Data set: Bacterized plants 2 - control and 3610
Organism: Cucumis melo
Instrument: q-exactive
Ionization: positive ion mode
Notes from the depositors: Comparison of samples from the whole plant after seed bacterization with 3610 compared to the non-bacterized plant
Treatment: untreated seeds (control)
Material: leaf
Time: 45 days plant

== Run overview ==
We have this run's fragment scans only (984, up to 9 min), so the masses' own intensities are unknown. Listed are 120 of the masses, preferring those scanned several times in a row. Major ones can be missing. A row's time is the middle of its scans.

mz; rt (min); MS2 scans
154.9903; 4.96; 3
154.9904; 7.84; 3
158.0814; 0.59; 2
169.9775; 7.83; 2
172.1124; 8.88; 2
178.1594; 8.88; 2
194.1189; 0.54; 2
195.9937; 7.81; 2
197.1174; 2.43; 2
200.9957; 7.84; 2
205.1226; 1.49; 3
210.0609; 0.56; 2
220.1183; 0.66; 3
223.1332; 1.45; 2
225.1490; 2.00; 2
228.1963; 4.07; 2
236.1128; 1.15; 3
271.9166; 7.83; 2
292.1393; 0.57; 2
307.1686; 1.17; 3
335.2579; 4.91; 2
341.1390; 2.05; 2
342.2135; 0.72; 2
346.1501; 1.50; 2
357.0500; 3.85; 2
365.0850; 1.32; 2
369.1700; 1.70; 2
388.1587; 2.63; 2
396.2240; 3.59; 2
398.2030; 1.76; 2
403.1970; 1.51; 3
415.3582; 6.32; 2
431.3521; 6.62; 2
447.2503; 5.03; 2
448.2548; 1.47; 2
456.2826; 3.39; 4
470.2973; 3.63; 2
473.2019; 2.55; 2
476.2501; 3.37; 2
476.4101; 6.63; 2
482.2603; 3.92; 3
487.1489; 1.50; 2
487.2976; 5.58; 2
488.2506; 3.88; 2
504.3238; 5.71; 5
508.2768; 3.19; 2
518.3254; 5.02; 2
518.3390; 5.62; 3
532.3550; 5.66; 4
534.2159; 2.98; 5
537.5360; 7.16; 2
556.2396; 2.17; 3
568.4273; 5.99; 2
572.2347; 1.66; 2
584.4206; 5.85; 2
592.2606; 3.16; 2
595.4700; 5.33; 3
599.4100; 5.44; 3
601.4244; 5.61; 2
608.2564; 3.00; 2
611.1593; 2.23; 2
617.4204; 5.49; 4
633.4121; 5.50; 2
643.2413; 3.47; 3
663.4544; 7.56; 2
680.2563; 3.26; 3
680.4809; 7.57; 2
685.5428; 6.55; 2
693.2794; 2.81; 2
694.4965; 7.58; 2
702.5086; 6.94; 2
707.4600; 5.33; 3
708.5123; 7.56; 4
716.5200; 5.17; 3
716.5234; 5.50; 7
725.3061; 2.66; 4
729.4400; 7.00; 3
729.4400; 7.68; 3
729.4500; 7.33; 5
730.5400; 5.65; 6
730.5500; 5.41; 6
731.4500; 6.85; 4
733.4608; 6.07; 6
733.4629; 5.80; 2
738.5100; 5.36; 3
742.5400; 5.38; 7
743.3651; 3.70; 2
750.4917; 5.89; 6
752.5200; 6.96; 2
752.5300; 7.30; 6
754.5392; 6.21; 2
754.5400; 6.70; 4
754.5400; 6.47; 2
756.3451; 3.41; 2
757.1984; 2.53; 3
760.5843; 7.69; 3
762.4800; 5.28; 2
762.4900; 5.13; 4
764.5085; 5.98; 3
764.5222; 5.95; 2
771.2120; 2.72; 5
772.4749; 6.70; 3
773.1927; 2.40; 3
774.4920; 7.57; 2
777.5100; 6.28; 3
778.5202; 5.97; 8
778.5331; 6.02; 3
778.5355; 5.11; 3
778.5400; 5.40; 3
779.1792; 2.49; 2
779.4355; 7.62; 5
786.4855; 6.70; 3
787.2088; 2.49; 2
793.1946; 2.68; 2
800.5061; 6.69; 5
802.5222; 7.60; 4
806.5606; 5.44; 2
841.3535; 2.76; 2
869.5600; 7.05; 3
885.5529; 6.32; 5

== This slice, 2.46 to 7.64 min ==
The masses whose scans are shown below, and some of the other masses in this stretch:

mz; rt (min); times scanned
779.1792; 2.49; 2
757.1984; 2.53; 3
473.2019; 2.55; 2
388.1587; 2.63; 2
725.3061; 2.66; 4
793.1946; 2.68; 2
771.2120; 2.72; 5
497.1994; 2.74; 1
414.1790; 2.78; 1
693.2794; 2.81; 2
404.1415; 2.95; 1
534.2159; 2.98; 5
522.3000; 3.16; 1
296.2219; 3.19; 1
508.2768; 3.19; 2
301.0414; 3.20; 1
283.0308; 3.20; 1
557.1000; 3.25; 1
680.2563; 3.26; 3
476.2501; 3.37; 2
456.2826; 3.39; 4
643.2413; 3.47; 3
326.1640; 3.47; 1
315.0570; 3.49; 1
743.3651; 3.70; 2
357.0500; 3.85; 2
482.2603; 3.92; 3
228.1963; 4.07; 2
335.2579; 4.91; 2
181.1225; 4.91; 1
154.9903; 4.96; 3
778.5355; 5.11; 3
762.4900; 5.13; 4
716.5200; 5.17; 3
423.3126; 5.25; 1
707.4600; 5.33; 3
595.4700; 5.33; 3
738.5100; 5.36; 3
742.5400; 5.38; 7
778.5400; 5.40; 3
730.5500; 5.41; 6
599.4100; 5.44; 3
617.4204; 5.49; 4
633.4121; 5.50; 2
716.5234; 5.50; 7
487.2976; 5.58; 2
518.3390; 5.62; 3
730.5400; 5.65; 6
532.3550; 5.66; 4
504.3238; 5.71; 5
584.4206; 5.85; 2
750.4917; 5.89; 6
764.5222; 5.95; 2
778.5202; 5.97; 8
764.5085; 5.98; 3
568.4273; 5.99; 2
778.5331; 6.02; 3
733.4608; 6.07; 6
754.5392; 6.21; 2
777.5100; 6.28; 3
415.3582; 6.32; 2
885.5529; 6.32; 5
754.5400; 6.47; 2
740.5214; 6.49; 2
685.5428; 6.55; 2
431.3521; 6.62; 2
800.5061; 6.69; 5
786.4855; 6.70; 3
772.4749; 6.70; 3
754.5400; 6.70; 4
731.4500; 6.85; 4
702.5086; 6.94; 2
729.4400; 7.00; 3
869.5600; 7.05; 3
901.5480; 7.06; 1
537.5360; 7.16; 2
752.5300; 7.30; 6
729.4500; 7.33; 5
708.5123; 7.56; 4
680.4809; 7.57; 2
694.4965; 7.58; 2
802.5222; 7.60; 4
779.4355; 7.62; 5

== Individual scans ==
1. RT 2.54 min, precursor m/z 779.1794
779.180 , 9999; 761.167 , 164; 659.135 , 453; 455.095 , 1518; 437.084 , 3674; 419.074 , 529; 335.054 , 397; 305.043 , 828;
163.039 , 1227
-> [M+Na]+ of C36H36O18; a weak lead is Isovitexin 7-O-(6'''-caffeoyl)-glucopyranoside, O=C(C=Cc1ccc(O)c(O)c1)OCC1OC(Oc2cc3oc(-c4ccc(O)cc4)cc(=O)c3c(O)c2C2OC(CO)C(O)C(O)C2O)C(O)C(O)C1O or something close to it. Confidence 0.53. Likely class: Flavonoids.
Ranked candidates for C36H36O18 [M+Na]+:
- 13% Isovitexin 7-O-(6'''-caffeoyl)-glucopyranoside, O=C(C=Cc1ccc(O)c(O)c1)OCC1OC(Oc2cc3oc(-c4ccc(O)cc4)cc(=O)c3c(O)c2C2OC(CO)C(O)C(O)C2O)C(O)C(O)C1O
- 6% O=C(C=Cc1ccc(O)c(O)c1)OCC1OC(OC2C(c3c(O)cc4oc(-c5ccc(O)cc5)cc(=O)c4c3O)OC(CO)C(O)C2O)C(O)C(O)C1O
- 81% none of these
Annotated peaks:
- 163.039 C9H7O3+
- 305.043 C16H10NaO5+
- 335.054 C17H12NaO6+
- 419.074 C21H16NaO8+
- 437.084 C21H18NaO9+
- 455.095 C21H20NaO10+
- 659.135 C32H28NaO14+ (loss of C4H8O4)
- 761.167 C36H34NaO17+ (loss of H2O)
- 779.180 C36H36NaO18+ (precursor)

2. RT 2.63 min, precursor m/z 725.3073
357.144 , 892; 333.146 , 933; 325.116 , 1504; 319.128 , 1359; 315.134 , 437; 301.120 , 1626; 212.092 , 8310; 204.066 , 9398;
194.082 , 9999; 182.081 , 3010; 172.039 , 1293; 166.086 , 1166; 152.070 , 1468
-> Ranked ion formulas (unconfirmed): C41H45N2O10+ 0.20.

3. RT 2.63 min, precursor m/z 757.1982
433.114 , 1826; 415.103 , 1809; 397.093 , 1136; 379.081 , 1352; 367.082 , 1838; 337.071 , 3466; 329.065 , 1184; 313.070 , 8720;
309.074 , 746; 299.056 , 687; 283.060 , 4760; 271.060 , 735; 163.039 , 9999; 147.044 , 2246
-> Elutes with scan 1, and the two masses fit one molecule, C36H36O18, as [M+Na]+ there and [M+H]+ here. From this scan alone: [M+H]+ of C36H36O18; a weak lead is O=C(C=Cc1ccc(O)c(O)c1)OCC1OC(OC2C(c3c(O)cc4oc(-c5ccc(O)cc5)cc(=O)c4c3O)OC(CO)C(O)C2O)C(O)C(O)C1O or something close to it. Confidence 0.53.
Ranked candidates for C36H36O18 [M+H]+:
- 23% O=C(C=Cc1ccc(O)c(O)c1)OCC1OC(OC2C(c3c(O)cc4oc(-c5ccc(O)cc5)cc(=O)c4c3O)OC(CO)C(O)C2O)C(O)C(O)C1O
- 8% Isovitexin 7-O-(6'''-caffeoyl)-glucopyranoside, O=C(C=Cc1ccc(O)c(O)c1)OCC1OC(Oc2cc3oc(-c4ccc(O)cc4)cc(=O)c3c(O)c2C2OC(CO)C(O)C(O)C2O)C(O)C(O)C1O
- 69% none of these
Annotated peaks:
- 147.044 C9H7O2+
- 163.039 C9H7O3+
- 271.060 C15H11O5+
- 283.060 C16H11O5+
- 299.056 C16H11O6+
- 313.070 C17H13O6+
- 329.065 C17H13O7+
- 337.071 C19H13O6+
- 367.082 C20H15O7+
- 379.081 C21H15O7+
- 397.093 C21H17O8+
- 415.103 C21H19O9+
- 433.114 C21H21O10+

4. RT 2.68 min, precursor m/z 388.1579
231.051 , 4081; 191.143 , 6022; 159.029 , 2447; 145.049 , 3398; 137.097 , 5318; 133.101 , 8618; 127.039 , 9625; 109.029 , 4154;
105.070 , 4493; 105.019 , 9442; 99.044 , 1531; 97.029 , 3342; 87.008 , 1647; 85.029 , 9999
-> Fragments with one fitting formula: 137.097 C9H13O+, 133.101 C10H13+, 127.039 C6H7O3+, 109.029 C6H5O2+, 105.070 C8H9+, 105.019 C3H5O4+, 99.044 C5H7O2+, 97.029 C5H5O2+, 87.008 C3H3O3+, 85.029 C4H5O2+. Ranked ion formulas (unconfirmed): C15H27NNaO9+ 0.43.

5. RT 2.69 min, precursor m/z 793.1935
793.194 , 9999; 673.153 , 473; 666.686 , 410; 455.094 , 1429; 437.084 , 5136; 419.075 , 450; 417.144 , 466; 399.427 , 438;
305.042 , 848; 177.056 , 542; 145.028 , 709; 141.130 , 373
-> Likely formula C37H38O18 ([M+Na]+, ion C37H38NaO18+). Confidence 0.97.
Ranked candidates for C37H38O18 [M+Na]+:
- 27% 2''-O-(6-feruloylglucosyl)isovitexin, COc1cc(C=CC(=O)OCC2OC(OC3C(c4c(O)cc5oc(-c6ccc(O)cc6)cc(=O)c5c4O)OC(CO)C(O)C3O)C(O)C(O)C2O)ccc1O
- 12% 6'''-Feruloylsaponarin, COc1cc(C=CC(=O)OCC2OC(Oc3cc4oc(-c5ccc(O)cc5)cc(=O)c4c(O)c3C3OC(CO)C(O)C(O)C3O)C(O)C(O)C2O)ccc1O
- 61% none of these
Annotated peaks:
- 145.028 C9H5O2+
- 177.056 C10H9O3+
- 305.042 C16H10NaO5+
- 437.084 C21H18NaO9+
- 455.094 C21H20NaO10+
- 673.153 C33H30NaO14+ (loss of C4H8O4)
- 793.194 C37H38NaO18+ (precursor)

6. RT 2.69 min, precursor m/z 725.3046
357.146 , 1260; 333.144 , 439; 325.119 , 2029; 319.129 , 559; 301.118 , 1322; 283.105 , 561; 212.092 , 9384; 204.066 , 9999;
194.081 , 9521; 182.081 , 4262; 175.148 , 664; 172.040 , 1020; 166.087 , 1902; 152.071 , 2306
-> Fragments with one fitting formula: 166.087 C9H12NO2+, 152.071 C8H10NO2+.

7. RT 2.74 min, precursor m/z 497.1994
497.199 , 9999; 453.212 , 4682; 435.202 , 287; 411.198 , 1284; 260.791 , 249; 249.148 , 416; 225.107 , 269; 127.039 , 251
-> Likely formula C22H34O11 ([M+Na]+, ion C22H34NaO11+).

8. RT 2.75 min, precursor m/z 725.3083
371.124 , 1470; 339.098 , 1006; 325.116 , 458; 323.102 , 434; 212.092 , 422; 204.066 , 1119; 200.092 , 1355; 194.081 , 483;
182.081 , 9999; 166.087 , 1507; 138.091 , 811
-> Fragments with one fitting formula: 138.091 C8H12NO+. Ranked ion formulas (unconfirmed): C41H45N2O10+ 0.23.

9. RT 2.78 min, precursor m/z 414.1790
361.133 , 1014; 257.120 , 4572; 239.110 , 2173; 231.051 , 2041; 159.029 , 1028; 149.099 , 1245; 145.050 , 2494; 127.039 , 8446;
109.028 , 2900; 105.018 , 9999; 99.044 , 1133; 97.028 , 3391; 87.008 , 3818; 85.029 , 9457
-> Fragments with one fitting formula: 159.029 C6H7O5+, 145.050 C6H9O4+, 127.039 C6H7O3+, 109.028 C6H5O2+, 105.018 C3H5O4+, 99.044 C5H7O2+, 97.028 C5H5O2+, 87.008 C3H3O3+, 85.029 C4H5O2+. Ranked ion formulas (unconfirmed): C16H32NO9S+ 0.15.

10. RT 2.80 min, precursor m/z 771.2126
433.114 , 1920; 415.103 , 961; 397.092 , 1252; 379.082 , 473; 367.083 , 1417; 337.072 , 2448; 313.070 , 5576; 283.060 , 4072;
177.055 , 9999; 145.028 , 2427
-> Comes out with scan 5, and the two masses fit one molecule, C37H38O18, as [M+Na]+ there and [M+H]+ here. That would make the ion C37H39O18+.
Annotated peaks:
- 145.028 C9H5O2+
- 177.055 C10H9O3+
- 283.060 C16H11O5+
- 313.070 C17H13O6+
- 337.072 C19H13O6+
- 367.083 C20H15O7+
- 379.082 C21H15O7+
- 397.092 C21H17O8+
- 415.103 C21H19O9+
- 433.114 C21H21O10+

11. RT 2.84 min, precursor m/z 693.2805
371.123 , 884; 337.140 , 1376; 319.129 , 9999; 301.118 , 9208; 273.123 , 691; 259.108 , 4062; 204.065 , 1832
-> Likely formula C35H40N4O11 ([M+H]+, ion C35H41N4O11+). Confidence 0.73. Likely class: Tetrapyrroles and derivatives.
Ranked candidates for C35H40N4O11 [M+H]+:
- 11% COC(=O)C1C(=O)c2c([nH]c(Cc3[nH]c(C=O)c(C)c3CCO)c2C)C1c1[nH]c(C=C2NC(=O)C(C(O)CO)=C2CO)c(C)c1CCC(=O)O (in silico)
- 89% none of these
Annotated peaks:
- 204.065 C11H10NO3+
- 259.108 C14H15N2O3+
- 273.123 C15H17N2O3+
- 301.118 C16H17N2O4+
- 319.129 C16H19N2O5+
- 337.140 C16H21N2O6+
- 371.123 C19H19N2O6+

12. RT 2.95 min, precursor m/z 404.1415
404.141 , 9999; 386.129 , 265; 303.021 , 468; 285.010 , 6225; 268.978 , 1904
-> Reads as siloxane background ion. Confidence 0.95.

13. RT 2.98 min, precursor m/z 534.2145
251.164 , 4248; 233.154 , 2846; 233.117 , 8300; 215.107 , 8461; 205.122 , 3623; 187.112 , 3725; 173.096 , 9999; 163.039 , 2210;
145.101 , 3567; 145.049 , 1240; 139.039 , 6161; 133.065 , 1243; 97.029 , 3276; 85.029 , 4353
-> Fragments with one fitting formula: 145.101 C11H13+, 139.039 C7H7O3+, 97.029 C5H5O2+, 85.029 C4H5O2+. Ranked ion formulas (unconfirmed): C18H36N3O15+ 0.28.

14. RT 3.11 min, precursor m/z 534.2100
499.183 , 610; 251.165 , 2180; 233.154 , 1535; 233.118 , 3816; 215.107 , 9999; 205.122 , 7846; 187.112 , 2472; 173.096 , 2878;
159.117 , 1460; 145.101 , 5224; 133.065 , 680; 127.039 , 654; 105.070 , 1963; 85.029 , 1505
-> Fragments with one fitting formula: 159.117 C12H15+, 145.101 C11H13+, 127.039 C6H7O3+, 105.070 C8H9+, 85.029 C4H5O2+.

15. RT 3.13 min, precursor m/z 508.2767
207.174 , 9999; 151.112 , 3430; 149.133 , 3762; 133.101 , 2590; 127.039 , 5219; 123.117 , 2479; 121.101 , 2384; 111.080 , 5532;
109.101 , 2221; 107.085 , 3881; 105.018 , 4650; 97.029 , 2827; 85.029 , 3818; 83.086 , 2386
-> Fragments with one fitting formula: 151.112 C10H15O+, 149.133 C11H17+, 133.101 C10H13+, 127.039 C6H7O3+, 123.117 C9H15+, 121.101 C9H13+, 111.080 C7H11O+, 109.101 C8H13+, 107.085 C8H11+, 105.018 C3H5O4+, 97.029 C5H5O2+, 85.029 C4H5O2+, 83.086 C6H11+. Ranked ion formulas (unconfirmed): C24H46NO6S2+ 0.09.

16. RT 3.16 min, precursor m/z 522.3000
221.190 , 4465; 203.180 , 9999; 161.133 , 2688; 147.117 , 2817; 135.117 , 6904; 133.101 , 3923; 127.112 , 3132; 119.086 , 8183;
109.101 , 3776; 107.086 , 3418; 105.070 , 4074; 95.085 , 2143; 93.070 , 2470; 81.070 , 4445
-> Fragments with one fitting formula: 161.133 C12H17+, 147.117 C11H15+, 135.117 C10H15+, 133.101 C10H13+, 127.112 C8H15O+, 119.086 C9H11+, 109.101 C8H13+, 107.086 C8H11+, 105.070 C8H9+, 95.085 C7H11+, 93.070 C7H9+, 81.070 C6H9+. Ranked ion formulas (unconfirmed): C27H44N3O5S+ 0.48.

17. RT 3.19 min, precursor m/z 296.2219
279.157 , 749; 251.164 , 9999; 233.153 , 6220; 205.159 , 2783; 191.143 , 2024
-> Ion formula probably C17H30NO3+. Confidence 0.54.
Annotated peaks:
- 191.143 C13H19O+ (loss of C4H11NO2)
- 205.159 C14H21O+ (loss of C3H9NO2)
- 233.153 C15H21O2+
- 251.164 C15H23O3+ (loss of C2H7N)

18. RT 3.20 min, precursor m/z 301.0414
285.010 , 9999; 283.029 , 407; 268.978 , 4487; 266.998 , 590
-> Reads as siloxane background ion. Confidence 0.95.

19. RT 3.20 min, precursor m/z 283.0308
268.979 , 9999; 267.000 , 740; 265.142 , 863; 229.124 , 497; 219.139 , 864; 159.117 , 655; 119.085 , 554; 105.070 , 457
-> Not annotated.

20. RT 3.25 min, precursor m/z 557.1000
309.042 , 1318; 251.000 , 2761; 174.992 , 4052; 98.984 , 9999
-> Ranked ion formulas (unconfirmed): C16H27N2NaO16P+ 0.10.

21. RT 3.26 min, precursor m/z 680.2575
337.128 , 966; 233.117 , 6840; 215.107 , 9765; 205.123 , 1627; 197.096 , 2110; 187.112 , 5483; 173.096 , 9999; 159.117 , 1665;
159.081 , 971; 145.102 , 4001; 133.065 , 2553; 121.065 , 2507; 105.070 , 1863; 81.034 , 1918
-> Fragments with one fitting formula: 159.117 C12H15+, 145.102 C11H13+, 121.065 C8H9O+, 105.070 C8H9+, 81.034 C5H5O+. Ranked ion formulas (unconfirmed): C32H42NO15+ 0.34.

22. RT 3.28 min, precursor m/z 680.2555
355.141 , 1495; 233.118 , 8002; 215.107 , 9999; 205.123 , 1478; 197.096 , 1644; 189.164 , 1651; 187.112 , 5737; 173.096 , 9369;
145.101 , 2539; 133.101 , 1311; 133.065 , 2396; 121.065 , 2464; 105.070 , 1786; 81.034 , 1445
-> Ranked ion formulas (unconfirmed): C32H42NO15+ 0.74. If right, neutral C32H38O15, [M+NH4]+. Assuming C32H42NO15+: fragment formulas: 233.118 C14H17O3+, 215.107 C14H15O2+, 205.123 C13H17O2+, 197.096 C14H13O+, 189.164 C14H21+, 187.112 C13H15O+, 173.096 C12H13O+, 145.101 C11H13+, 133.101 C10H13+, 133.065 C9H9O+, 121.065 C8H9O+, 105.070 C8H9+, 81.034 C5H5O+.

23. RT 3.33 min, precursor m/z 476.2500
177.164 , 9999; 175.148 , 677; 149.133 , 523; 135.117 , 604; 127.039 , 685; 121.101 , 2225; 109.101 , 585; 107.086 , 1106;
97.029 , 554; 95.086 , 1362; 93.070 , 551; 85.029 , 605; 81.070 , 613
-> Likely formula C22H34O10 ([M+NH4]+, ion C22H38NO10+). Confidence 0.82.
Annotated peaks:
- 81.070 C6H9+
- 85.029 C4H5O2+
- 93.070 C7H9+
- 95.086 C7H11+
- 97.029 C5H5O2+
- 107.086 C8H11+
- 109.101 C8H13+
- 121.101 C9H13+
- 127.039 C6H7O3+
- 135.117 C10H15+
- 149.133 C11H17+
- 175.148 C13H19+
- 177.164 C13H21+

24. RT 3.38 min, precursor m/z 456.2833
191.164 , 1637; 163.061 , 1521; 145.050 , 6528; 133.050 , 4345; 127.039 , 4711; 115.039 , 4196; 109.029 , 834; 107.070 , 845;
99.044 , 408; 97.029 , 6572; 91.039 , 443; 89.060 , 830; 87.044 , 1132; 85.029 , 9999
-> Fragments with one fitting formula: 145.050 C6H9O4+, 127.039 C6H7O3+, 115.039 C5H7O3+, 109.029 C6H5O2+, 107.070 C4H11O3+, 97.029 C5H5O2+, 89.060 C4H9O2+, 87.044 C4H7O2+, 85.029 C4H5O2+.

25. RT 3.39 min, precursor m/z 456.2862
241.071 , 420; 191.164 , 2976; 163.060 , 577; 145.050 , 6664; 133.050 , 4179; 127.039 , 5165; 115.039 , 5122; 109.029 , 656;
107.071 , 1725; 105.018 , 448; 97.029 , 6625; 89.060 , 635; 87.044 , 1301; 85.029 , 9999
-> Fragments with one fitting formula: 163.060 C6H11O5+, 145.050 C6H9O4+, 133.050 C5H9O4+, 127.039 C6H7O3+, 115.039 C5H7O3+, 109.029 C6H5O2+, 107.071 C4H11O3+, 97.029 C5H5O2+, 89.060 C4H9O2+, 87.044 C4H7O2+, 85.029 C4H5O2+.

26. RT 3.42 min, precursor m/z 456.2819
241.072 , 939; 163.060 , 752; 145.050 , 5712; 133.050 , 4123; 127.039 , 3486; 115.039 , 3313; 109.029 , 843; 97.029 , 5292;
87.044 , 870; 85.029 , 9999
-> [M+NH4]+ of C20H38O10; a weak lead is CCCCCCCCOC1OC(COC2OC(C)C(O)C(O)C2O)C(O)C(O)C1O or something close to it. Confidence 0.52.
Annotated peaks:
- 85.029 C4H5O2+
- 87.044 C4H7O2+
- 97.029 C5H5O2+
- 109.029 C6H5O2+
- 115.039 C5H7O3+
- 127.039 C6H7O3+
- 133.050 C5H9O4+
- 145.050 C6H9O4+
- 163.060 C6H11O5+
- 241.072 C11H13O6+

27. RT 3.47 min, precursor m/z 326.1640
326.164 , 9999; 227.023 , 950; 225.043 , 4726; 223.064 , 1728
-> Reads as siloxane background ion. Confidence 0.95.

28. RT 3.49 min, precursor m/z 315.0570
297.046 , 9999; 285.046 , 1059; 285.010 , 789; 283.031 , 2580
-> Mass differences fit H2O to 297.046, CH2O to 285.046, CH4O to 283.031. Ranked ion formulas (unconfirmed): C10H11N4O8+ 0.69; C10H19O7S2+ 0.12. If right, neutral C10H10N4O8, [M+H]+. Assuming C10H11N4O8+: fragment formulas: 297.046 C10H9N4O7+, 285.046 C9H9N4O7+, 285.010 C8H5N4O8+, 283.031 C9H7N4O7+.

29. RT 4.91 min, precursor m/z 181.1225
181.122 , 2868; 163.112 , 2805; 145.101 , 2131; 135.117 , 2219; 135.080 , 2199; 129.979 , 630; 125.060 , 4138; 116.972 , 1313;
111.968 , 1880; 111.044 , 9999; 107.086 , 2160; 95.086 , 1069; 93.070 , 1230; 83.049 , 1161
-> Likely formula C11H16O2 ([M+H]+, ion C11H17O2+). Confidence 0.83.
Annotated peaks:
- 83.049 C5H7O+ (loss of C6H10O)
- 93.070 C7H9+ (loss of C4H8O2)
- 95.086 C7H11+ (loss of C4H6O2)
- 107.086 C8H11+ (loss of C3H6O2)
- 111.044 C6H7O2+ (loss of C5H10)
- 125.060 C7H9O2+ (loss of C4H8)
- 135.080 C9H11O+ (loss of C2H6O)
- 135.117 C10H15+ (loss of CH2O2)
- 145.101 C11H13+ (loss of 2 H2O)
- 163.112 C11H15O+ (loss of H2O)
- 181.122 C11H17O2+ (precursor)

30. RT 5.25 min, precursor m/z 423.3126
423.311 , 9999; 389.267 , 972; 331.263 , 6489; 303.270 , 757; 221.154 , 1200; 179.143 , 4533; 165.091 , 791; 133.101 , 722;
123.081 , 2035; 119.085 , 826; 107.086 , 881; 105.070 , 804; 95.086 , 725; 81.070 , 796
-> Ion formula probably C25H43O5+. This scan alone may not settle the call. Confidence 0.83.
Ranked candidates for C25H42O5 [M+H]+:
- 11% CCCCCc1oc(C=CCCCCCCCCC(=O)OCC(O)CO)c(C)c1C (in silico)
- 89% none of these
Annotated peaks:
- 81.070 C6H9+
- 95.086 C7H11+
- 105.070 C8H9+
- 107.086 C8H11+
- 119.085 C9H11+
- 123.081 C8H11O+
- 133.101 C10H13+
- 165.091 C10H13O2+
- 179.143 C12H19O+
- 221.154 C14H21O2+
- 303.270 C21H35O+ (loss of C4H8O4)
- 331.263 C22H35O2+ (loss of C3H8O3)
- 423.311 C25H43O5+ (precursor)

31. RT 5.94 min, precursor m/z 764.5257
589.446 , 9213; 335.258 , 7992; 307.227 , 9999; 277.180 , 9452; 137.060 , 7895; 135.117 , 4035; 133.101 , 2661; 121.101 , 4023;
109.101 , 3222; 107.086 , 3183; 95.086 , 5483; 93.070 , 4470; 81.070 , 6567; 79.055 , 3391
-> Fragments with one fitting formula: 135.117 C10H15+, 133.101 C10H13+, 121.101 C9H13+, 109.101 C8H13+, 107.086 C8H11+, 95.086 C7H11+, 93.070 C7H9+, 81.070 C6H9+, 79.055 C6H7+.

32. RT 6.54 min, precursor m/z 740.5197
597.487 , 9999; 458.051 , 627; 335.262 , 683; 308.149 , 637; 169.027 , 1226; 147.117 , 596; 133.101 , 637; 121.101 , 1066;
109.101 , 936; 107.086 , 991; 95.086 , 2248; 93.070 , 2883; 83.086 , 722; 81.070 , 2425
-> Ion formula probably C41H75NO8P+. Confidence 0.66.
Annotated peaks:
- 81.070 C6H9+
- 83.086 C6H11+
- 93.070 C7H9+
- 95.086 C7H11+
- 107.086 C8H11+
- 109.101 C8H13+
- 121.101 C9H13+
- 133.101 C10H13+
- 147.117 C11H15+
- 169.027 C4H10O5P+
- 308.149 C16H22NO5+

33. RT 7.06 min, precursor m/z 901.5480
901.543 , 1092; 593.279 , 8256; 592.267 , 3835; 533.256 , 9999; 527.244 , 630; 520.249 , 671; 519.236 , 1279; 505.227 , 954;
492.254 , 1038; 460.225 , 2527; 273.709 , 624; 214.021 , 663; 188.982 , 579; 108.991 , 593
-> Likely formula C55H72N4O7 ([M+H]+, ion C55H73N4O7+). Confidence 0.79.
Annotated peaks:
- 492.254 C33H34NO3+
- 519.236 C29H33N3O6+•
- 520.249 C34H34NO4+
- 592.267 C35H36N4O5+•
- 901.543 C55H73N4O7+ (precursor)

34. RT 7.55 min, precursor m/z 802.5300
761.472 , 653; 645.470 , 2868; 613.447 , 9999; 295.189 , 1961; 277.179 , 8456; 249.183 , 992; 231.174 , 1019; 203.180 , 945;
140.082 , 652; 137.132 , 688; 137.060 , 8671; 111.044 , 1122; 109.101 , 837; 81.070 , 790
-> Fragments with one fitting formula: 140.082 C6H10N3O+, 137.132 C10H17+, 111.044 C6H7O2+, 109.101 C8H13+, 81.070 C6H9+.

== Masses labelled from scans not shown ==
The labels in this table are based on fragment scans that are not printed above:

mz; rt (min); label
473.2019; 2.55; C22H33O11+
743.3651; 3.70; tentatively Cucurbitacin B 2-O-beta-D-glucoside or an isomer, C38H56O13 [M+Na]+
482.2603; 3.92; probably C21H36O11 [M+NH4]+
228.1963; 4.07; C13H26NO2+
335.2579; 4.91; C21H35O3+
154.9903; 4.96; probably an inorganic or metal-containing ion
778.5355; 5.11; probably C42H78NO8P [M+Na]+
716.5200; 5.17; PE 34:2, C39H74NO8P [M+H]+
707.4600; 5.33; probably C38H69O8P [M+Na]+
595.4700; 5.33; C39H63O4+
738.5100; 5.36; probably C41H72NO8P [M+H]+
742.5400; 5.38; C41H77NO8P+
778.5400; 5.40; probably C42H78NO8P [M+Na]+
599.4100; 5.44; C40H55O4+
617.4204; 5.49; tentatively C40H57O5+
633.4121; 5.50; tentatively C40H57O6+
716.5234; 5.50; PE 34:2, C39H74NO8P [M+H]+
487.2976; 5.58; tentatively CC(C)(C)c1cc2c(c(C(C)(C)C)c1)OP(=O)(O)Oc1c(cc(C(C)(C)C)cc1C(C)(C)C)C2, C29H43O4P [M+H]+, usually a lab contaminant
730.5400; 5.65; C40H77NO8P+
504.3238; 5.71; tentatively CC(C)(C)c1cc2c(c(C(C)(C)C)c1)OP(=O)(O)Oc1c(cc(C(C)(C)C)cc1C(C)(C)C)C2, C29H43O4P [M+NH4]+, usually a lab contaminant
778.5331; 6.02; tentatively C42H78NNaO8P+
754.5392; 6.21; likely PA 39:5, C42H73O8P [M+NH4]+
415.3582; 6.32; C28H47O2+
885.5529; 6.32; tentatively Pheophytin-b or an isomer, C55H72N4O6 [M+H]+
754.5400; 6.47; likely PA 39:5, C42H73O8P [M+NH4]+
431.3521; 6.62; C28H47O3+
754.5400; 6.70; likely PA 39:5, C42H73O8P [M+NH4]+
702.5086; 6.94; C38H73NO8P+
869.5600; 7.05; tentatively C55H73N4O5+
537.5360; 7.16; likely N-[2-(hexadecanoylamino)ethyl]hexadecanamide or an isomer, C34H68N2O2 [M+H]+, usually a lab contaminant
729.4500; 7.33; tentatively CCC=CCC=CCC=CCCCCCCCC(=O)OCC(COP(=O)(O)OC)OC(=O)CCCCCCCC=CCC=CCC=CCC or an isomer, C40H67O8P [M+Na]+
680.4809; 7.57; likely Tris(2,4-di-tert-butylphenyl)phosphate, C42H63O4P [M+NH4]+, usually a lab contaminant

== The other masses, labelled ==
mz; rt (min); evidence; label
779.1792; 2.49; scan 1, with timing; tentatively Isovitexin 7-O-(6'''-caffeoyl)-glucopyranoside or an isomer, C36H36O18 [M+Na]+, though it may just be [M+Na]+ of the molecule that gives 757.1984 (C36H36O18)
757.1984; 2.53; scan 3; tentatively O=C(C=Cc1ccc(O)c(O)c1)OCC1OC(OC2C(c3c(O)cc4oc(-c5ccc(O)cc5)cc(=O)c4c3O)OC(CO)C(O)C2O)C(O)C(O)C1O or an isomer, C36H36O18 [M+H]+
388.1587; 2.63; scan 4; not assigned
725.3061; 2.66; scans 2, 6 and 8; not assigned
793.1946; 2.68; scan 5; probably C37H38O18 [M+Na]+
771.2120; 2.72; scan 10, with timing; probably [M+H]+ of the molecule that gives 793.1946 (C37H38O18)
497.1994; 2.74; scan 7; probably C22H34O11 [M+Na]+
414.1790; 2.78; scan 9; not assigned
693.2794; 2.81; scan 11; probably C35H40N4O11 [M+H]+
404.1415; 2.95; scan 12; probably a siloxane background ion
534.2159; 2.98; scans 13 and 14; not assigned
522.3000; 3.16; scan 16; not assigned
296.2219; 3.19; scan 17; tentatively C17H30NO3+
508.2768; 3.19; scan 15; not assigned
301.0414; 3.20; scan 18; probably a siloxane background ion
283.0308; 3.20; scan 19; not assigned
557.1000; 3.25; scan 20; not assigned
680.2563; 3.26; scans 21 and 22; not assigned
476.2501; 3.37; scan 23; probably C22H34O10 [M+NH4]+
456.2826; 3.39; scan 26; tentatively CCCCCCCCOC1OC(COC2OC(C)C(O)C(O)C2O)C(O)C(O)C1O or an isomer, C20H38O10 [M+NH4]+
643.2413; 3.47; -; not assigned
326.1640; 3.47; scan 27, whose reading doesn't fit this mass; not assigned
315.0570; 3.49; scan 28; not assigned
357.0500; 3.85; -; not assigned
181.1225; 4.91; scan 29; probably C11H16O2 [M+H]+
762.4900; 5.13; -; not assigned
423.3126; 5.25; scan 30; tentatively C25H43O5+
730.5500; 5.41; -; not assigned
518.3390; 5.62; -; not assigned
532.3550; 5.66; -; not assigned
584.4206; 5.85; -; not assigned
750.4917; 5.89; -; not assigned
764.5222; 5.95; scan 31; not assigned
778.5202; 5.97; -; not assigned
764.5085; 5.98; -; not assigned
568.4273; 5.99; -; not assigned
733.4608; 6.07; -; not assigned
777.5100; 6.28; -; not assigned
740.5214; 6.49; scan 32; tentatively C41H75NO8P+
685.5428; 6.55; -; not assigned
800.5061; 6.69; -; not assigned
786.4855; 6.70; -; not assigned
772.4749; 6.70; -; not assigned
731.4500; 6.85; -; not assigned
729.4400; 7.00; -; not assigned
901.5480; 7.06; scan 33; probably C55H72N4O7 [M+H]+
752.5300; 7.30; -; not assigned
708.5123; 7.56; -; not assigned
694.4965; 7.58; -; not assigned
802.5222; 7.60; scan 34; not assigned
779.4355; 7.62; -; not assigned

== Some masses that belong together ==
- At 2.68 min, 2 masses probably come from one molecule, C37H38O18: 793.1946 [M+Na]+ and 771.2120 [M+H]+.